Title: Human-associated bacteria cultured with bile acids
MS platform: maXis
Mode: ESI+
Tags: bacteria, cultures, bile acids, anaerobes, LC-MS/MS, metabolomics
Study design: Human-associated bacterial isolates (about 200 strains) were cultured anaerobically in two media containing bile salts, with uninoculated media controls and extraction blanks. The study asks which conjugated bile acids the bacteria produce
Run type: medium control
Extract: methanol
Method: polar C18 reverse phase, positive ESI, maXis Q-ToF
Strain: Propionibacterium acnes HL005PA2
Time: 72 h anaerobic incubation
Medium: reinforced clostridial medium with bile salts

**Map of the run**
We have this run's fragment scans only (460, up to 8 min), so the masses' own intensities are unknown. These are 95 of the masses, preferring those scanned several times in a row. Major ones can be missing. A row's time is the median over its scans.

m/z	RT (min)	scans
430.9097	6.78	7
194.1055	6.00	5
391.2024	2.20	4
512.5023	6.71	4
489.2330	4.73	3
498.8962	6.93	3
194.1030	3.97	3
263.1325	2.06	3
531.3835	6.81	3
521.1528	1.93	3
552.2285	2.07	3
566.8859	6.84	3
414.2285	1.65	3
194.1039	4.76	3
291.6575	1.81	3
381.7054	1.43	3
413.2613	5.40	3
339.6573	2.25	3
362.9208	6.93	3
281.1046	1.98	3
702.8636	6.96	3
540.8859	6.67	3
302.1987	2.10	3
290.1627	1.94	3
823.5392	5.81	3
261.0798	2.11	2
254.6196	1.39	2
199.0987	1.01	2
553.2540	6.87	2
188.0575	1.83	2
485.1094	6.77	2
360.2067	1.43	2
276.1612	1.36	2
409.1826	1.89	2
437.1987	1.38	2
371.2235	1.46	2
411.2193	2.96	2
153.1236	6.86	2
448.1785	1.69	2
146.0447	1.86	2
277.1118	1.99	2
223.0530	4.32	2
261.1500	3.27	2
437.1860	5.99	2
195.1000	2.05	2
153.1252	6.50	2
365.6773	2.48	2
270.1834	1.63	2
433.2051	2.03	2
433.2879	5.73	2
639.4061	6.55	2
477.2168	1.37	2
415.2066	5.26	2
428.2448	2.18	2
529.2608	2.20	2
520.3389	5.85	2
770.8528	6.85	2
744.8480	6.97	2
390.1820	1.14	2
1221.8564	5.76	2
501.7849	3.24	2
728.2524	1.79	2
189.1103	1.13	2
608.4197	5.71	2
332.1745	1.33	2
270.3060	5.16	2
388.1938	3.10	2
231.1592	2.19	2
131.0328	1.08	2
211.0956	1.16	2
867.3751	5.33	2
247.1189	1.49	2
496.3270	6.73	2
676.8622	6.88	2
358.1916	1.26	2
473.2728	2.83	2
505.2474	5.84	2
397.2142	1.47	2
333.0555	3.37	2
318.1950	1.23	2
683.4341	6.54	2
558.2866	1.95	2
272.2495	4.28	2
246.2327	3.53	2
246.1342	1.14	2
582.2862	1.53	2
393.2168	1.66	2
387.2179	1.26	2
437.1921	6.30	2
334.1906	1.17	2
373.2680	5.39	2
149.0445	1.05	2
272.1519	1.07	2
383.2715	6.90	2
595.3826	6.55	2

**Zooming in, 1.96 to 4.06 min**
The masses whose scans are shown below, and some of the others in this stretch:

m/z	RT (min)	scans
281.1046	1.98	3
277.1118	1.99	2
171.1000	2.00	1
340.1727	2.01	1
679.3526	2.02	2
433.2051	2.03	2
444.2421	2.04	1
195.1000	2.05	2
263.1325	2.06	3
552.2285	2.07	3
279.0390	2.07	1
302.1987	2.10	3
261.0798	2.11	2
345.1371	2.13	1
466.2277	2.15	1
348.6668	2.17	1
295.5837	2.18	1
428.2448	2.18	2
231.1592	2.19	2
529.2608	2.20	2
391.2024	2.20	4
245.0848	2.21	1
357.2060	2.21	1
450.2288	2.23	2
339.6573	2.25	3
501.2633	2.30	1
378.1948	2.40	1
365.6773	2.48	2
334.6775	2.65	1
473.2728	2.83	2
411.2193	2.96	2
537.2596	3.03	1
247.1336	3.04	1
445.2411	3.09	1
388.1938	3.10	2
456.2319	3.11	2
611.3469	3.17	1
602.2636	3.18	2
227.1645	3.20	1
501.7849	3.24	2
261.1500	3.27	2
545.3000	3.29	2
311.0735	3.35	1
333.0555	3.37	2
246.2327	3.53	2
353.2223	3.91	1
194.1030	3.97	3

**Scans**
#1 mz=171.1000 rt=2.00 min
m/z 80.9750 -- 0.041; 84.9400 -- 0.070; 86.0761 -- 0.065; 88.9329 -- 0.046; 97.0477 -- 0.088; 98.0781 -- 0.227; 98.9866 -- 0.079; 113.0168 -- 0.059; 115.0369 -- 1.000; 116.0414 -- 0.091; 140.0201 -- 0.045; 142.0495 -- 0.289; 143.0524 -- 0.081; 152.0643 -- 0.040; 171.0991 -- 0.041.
Tentative composition C7H16NaO3+. (p = 0.75).
Peak formulas, by exact mass: 171.0991 = precursor; 115.0369 = C3H8NaO3+
Structure candidates for C7H16O3 [M+Na]+, most likely first: 3-[(2-methylpropan-2-yl)oxy]propane-1,2-diol, CC(C)(C)OCC(O)CO, p=0.29; 2-[(2-methylpropan-2-yl)oxy]propane-1,3-diol, CC(C)(C)OC(CO)CO, p=0.06; none of these, p=0.65

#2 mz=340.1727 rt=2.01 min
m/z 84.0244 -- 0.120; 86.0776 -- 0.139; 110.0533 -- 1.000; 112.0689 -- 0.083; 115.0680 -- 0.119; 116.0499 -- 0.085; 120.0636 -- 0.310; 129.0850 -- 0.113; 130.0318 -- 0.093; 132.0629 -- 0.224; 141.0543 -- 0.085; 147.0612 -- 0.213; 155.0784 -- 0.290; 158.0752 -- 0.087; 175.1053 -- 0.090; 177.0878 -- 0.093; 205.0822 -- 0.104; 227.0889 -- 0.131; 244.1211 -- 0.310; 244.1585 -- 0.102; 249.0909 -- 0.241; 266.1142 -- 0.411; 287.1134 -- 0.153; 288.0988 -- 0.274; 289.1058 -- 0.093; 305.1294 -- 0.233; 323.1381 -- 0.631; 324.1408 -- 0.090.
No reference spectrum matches. Formula: undetermined. Low-mass fragments fit 116.0499 C8H6N+.

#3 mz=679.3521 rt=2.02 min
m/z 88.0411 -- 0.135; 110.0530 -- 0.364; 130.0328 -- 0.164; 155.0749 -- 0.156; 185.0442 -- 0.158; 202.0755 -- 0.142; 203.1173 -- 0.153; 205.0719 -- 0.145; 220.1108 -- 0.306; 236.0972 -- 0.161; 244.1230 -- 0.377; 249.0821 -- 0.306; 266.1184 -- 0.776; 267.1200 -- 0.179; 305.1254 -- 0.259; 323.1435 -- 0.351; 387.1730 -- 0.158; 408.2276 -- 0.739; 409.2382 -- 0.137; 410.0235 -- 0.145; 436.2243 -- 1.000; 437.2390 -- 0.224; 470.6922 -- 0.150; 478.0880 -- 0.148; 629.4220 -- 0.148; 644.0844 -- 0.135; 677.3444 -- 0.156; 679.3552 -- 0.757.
Tentative composition C29H47N10O9+. This scan alone may not settle the call. (p = 0.72).
Peak formulas, by exact mass: 679.3552 = precursor; 387.1730 = C13H23N8O6+; 266.1184 = C17H16NO2+; 249.0821 = C7H13N4O6+; 220.1108 = C16H14N+; 205.0719 = C9H9N4O2+; 203.1173 = C12H15N2O+; 185.0442 = C8H9O5+
Structure candidates for C29H46N10O9 [M+H]+, most likely first: CC(C)CC(NC(=O)CNC(=O)C(CCC(N)=O)NC(=O)C(N)Cc1cnc[nH]1)C(=O)N1CCCC1C(=O)NC(CCC(N)=O)C(=O)O, p=0.25; CC(NC(=O)C(NC(=O)C(Cc1cnc[nH]1)NC(=O)C(N)CCC(N)=O)C(C)C)C(=O)N1CCCC1C(=O)NC(CCC(N)=O)C(=O)O (in silico), p=0.04; none of these, p=0.71

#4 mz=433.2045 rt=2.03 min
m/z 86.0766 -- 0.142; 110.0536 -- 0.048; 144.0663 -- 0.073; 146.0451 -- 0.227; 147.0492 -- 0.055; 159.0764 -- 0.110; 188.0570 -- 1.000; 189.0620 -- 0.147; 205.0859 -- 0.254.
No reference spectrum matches. Formula: undetermined. Low-mass fragments fit 159.0764 C6H11N2O3+, 144.0663 C6H10NO3+.

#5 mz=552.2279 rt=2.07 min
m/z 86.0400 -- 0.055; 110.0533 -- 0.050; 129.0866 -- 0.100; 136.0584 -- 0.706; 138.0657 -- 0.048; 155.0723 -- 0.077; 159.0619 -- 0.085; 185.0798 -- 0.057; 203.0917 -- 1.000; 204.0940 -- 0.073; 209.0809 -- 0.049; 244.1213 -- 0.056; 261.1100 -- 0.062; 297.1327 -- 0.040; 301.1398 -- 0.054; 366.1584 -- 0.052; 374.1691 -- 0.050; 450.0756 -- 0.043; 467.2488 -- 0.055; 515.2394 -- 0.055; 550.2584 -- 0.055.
Likely formula C24H33N5O10 ([M+H]+, ion C24H34N5O10+). This scan alone may not settle the call. (p = 0.78).
Peak formulas, by exact mass: 301.1398 = C13H21N2O6+; 297.1327 = C15H21O6+
Structure candidates for C24H33N5O10 [M+H]+, most likely first: CC(NC(=O)C(N)CC(=O)O)C(=O)NC(Cc1ccc(O)cc1)C(=O)N1CCCC1C(=O)NC(CO)C(=O)O, p=0.39; none of these, p=0.61

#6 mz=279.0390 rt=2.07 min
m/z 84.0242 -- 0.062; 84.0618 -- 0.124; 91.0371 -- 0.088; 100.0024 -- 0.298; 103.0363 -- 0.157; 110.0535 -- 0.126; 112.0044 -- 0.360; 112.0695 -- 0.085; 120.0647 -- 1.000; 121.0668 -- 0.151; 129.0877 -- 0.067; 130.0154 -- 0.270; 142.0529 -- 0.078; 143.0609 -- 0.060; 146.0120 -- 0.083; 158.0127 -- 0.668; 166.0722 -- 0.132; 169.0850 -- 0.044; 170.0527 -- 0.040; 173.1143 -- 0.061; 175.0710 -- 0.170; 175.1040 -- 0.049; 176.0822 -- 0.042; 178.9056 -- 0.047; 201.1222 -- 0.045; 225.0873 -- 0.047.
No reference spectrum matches. Formula: undetermined. Low-mass fragments fit 120.0647 C4H10NO3+, 100.0024 C3H2NO3+.

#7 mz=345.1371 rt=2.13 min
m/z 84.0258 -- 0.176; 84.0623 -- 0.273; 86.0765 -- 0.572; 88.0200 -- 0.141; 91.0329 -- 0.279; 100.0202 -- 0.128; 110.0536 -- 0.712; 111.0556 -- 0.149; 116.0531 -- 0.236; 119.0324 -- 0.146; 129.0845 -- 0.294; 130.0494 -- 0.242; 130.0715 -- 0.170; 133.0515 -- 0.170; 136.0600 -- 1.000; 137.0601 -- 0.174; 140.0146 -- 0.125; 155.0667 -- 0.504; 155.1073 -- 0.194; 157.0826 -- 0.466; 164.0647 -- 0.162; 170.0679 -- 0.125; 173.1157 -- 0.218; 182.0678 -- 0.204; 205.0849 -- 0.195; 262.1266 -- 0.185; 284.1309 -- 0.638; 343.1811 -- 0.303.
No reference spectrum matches. Formula: undetermined. Low-mass fragments fit 155.1073 C9H15O2+, 130.0494 C5H8NO3+.

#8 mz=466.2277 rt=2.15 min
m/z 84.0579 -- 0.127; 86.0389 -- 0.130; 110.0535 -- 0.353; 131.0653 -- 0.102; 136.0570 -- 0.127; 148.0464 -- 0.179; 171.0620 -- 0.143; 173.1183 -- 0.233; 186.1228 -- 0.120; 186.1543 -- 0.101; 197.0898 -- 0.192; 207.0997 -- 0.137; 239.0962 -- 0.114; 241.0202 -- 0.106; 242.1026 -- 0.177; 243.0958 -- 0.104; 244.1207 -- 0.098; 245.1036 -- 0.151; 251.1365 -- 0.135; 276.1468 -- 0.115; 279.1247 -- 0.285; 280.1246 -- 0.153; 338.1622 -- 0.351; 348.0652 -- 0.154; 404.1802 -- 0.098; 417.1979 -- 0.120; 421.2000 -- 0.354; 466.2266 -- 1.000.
Likely formula C19H33N5O7 ([M+Na]+, ion C19H33N5NaO7+). Another ion of the same compound would help confirm this. (p = 0.85).
Peak formulas, by exact mass: 466.2266 = precursor; 404.1802 = C18H27N3NaO6+; 338.1622 = C18H20N5O2+; 280.1246 = C8H18N5O6+; 279.1247 = C16H15N4O+; 251.1365 = C11H20N2NaO3+; 243.0958 = C8H16N2NaO5+; 241.0202 = C7H5N4O6+; 207.0997 = C10H16NaO3+; 197.0898 = C7H14N2NaO3+; 186.1228 = C8H16N3O2+

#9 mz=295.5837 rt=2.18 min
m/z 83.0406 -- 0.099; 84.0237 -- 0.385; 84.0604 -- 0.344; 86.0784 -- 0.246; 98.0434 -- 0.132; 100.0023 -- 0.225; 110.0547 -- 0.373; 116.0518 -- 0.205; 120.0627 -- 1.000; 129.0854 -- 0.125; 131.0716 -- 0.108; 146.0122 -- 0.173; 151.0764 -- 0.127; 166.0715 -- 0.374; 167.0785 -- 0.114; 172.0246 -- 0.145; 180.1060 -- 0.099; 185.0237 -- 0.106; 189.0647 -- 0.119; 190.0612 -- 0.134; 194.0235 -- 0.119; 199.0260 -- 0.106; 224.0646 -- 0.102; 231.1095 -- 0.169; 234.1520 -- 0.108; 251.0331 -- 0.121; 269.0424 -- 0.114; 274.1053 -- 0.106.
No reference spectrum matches. Formula: undetermined.

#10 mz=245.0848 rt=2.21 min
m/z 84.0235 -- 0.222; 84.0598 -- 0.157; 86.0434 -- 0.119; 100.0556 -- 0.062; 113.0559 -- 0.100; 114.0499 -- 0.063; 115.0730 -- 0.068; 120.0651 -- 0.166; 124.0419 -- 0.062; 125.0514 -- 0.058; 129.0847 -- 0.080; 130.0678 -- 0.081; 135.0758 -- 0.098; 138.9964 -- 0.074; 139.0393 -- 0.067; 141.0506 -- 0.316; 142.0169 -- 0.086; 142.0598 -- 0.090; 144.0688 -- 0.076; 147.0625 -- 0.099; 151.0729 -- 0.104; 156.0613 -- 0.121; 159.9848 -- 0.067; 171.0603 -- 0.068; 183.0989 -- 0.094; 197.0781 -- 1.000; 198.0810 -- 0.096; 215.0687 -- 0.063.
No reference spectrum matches. Formula: undetermined. Low-mass fragments fit 139.0393 C7H7O3+, 120.0651 C4H10NO3+.

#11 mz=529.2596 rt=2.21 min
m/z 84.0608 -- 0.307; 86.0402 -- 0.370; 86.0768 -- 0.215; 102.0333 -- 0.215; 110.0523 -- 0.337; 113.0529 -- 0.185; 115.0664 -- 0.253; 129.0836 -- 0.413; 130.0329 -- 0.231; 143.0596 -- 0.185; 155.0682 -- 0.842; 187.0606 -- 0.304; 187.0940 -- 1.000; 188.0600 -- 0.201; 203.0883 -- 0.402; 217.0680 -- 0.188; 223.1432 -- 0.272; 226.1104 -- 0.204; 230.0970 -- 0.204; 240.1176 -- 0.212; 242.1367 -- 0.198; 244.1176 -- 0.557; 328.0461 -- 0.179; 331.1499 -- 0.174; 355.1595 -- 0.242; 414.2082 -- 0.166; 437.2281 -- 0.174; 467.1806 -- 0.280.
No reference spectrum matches. Formula: undetermined. Low-mass fragments fit 143.0596 C9H7N2+, 102.0333 C7H4N+.

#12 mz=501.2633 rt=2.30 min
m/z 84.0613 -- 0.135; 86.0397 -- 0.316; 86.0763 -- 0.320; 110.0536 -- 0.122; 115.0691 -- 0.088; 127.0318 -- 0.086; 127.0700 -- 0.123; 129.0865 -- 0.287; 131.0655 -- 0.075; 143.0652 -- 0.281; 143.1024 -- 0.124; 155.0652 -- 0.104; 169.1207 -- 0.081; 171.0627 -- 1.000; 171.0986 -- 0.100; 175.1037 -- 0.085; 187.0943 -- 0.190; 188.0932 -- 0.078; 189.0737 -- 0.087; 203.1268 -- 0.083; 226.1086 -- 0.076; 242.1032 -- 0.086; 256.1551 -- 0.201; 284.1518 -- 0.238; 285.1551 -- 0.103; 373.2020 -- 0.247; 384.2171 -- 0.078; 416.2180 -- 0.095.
Tentative composition C21H37N6O8+. This scan alone may not settle the call.

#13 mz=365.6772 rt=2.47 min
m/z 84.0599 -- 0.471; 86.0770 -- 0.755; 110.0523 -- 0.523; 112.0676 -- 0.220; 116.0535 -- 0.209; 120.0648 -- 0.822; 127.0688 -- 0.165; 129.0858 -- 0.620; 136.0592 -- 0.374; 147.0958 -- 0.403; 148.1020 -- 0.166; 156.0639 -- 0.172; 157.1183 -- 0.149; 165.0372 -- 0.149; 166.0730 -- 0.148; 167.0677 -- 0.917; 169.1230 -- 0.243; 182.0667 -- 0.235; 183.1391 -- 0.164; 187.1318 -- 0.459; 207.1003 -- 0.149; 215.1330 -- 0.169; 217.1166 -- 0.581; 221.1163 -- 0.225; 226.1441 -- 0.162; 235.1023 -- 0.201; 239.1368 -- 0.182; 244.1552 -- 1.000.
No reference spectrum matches. Formula: undetermined. Low-mass fragments fit 120.0648 C4H10NO3+.

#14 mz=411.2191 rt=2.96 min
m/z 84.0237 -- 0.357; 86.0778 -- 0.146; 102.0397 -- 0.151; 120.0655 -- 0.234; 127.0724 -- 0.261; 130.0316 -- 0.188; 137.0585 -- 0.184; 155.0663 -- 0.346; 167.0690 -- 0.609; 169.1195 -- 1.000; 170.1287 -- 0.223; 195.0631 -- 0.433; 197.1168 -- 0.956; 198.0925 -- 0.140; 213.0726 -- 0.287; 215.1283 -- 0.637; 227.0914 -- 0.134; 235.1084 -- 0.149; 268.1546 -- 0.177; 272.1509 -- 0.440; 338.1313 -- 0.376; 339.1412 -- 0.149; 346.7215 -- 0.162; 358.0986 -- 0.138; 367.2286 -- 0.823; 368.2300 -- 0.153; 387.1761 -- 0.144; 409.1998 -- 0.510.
Tentative composition C23H28FN4O2+. This scan alone may not settle the call.

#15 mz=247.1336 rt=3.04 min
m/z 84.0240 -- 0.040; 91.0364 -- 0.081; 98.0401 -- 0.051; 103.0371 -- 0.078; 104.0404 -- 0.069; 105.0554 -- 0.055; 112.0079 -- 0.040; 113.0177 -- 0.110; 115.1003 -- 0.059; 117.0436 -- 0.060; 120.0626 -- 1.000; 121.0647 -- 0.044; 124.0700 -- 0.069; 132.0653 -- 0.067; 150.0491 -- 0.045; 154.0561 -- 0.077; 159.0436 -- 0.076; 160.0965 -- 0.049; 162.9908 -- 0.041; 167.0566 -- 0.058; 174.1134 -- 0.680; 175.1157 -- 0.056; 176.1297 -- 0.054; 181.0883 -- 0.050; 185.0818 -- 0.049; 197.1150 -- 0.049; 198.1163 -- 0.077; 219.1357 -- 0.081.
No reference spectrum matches. Formula: undetermined.

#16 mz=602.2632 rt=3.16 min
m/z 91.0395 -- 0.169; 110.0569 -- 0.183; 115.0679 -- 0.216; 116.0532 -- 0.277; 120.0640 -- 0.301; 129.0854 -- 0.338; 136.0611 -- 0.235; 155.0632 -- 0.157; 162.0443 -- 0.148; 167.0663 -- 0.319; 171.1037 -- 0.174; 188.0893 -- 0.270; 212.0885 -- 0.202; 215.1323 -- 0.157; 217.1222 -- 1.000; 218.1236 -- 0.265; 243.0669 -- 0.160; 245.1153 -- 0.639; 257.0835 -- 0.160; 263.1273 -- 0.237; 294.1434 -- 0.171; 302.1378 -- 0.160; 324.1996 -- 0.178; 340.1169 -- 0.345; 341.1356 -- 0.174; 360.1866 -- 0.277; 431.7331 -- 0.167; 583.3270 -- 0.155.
Likely formula C29H39N5O7S ([M+H]+, ion C29H40N5O7S+). This scan alone may not settle the call. (p = 0.87).
Peak formulas, by exact mass: 324.1996 = C18H30NO2S+; 263.1273 = C15H19O4+; 245.1153 = C13H15N3O2+•; 217.1222 = C14H17O2+; 215.1323 = C9H19N4S+; 212.0885 = C5H14N3O6+; 171.1037 = C12H13N+•; 167.0663 = C4H11N2O5+; 155.0632 = C7H11N2S+; 116.0532 = C5H10NS+; 91.0395 = C3H7O3+
Structure candidates for C29H39N5O7S [M+H]+, most likely first: CSCCC(NC(=O)C1CCC(=O)N1)C(=O)N1CCCC1C(=O)NC(Cc1ccccc1)C(=O)N1CCCC1C(=O)O (in silico), p=0.18; none of these, p=0.82

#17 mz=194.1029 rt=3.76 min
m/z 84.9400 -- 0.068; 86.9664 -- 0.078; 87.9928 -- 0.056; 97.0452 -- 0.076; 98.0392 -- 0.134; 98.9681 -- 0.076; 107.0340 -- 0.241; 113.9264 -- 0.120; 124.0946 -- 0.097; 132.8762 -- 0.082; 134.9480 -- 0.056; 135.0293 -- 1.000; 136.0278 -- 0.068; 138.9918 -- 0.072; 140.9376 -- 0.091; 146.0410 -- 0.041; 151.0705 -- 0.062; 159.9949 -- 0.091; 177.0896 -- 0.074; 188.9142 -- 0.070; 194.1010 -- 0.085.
Likely formula C8H11N5O ([M+H]+, ion C8H12N5O+). This scan alone may not settle the call. (p = 0.71).
Peak formulas, by exact mass: 135.0293 = C5H3N4O+

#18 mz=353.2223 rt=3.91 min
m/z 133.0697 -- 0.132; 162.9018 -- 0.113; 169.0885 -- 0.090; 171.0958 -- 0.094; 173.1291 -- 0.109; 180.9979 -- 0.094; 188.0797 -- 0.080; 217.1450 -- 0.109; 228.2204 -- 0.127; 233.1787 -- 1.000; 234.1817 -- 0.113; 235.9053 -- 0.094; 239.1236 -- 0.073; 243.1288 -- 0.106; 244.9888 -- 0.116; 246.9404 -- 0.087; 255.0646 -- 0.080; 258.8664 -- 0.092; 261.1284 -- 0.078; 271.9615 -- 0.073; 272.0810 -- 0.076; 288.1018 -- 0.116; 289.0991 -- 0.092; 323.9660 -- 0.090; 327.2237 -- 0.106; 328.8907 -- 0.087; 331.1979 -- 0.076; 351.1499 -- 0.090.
Tentative composition C22H29N2O2+. (p = 0.68).
Peak formulas, by exact mass: 261.1284 = C19H17O+; 233.1787 = C15H23NO+•; 217.1450 = C14H19NO+•; 173.1291 = C8H17N2O2+

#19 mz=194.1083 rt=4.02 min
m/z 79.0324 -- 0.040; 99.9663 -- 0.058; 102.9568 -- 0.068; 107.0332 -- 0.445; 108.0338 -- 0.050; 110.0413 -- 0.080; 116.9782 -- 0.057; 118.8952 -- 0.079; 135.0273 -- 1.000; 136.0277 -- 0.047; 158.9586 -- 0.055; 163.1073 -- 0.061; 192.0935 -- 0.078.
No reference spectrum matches. Formula: undetermined.

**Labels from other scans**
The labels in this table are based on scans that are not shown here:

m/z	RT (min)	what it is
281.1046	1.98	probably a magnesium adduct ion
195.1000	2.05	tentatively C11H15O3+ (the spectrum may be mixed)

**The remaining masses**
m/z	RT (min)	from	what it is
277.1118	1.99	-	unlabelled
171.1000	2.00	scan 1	tentatively C7H16NaO3+
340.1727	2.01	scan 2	unlabelled
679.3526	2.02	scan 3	tentatively C29H47N10O9+
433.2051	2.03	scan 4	unlabelled
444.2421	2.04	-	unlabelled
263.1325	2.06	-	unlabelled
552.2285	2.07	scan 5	probably C24H33N5O10 [M+H]+
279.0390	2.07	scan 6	unlabelled
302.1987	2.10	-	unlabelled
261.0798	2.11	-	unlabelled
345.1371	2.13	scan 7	unlabelled
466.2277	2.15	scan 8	probably C19H33N5O7 [M+Na]+
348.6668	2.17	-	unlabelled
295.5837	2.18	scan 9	unlabelled
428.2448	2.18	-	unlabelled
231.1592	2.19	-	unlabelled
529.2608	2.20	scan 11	unlabelled
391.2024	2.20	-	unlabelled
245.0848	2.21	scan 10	unlabelled
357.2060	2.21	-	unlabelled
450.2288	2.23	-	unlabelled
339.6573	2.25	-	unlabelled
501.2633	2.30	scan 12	tentatively C21H37N6O8+
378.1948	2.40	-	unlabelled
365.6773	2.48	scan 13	unlabelled
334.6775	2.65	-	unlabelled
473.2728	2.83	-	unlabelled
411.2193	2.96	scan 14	tentatively C23H28FN4O2+
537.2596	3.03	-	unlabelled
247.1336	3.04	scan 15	unlabelled
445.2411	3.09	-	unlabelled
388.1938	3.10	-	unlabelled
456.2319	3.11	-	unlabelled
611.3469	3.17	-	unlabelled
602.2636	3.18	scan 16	probably C29H39N5O7S [M+H]+
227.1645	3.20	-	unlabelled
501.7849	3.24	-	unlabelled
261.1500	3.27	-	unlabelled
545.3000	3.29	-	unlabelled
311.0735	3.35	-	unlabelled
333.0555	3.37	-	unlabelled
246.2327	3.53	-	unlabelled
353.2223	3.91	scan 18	tentatively C22H29N2O2+
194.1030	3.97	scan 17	probably C8H11N5O [M+H]+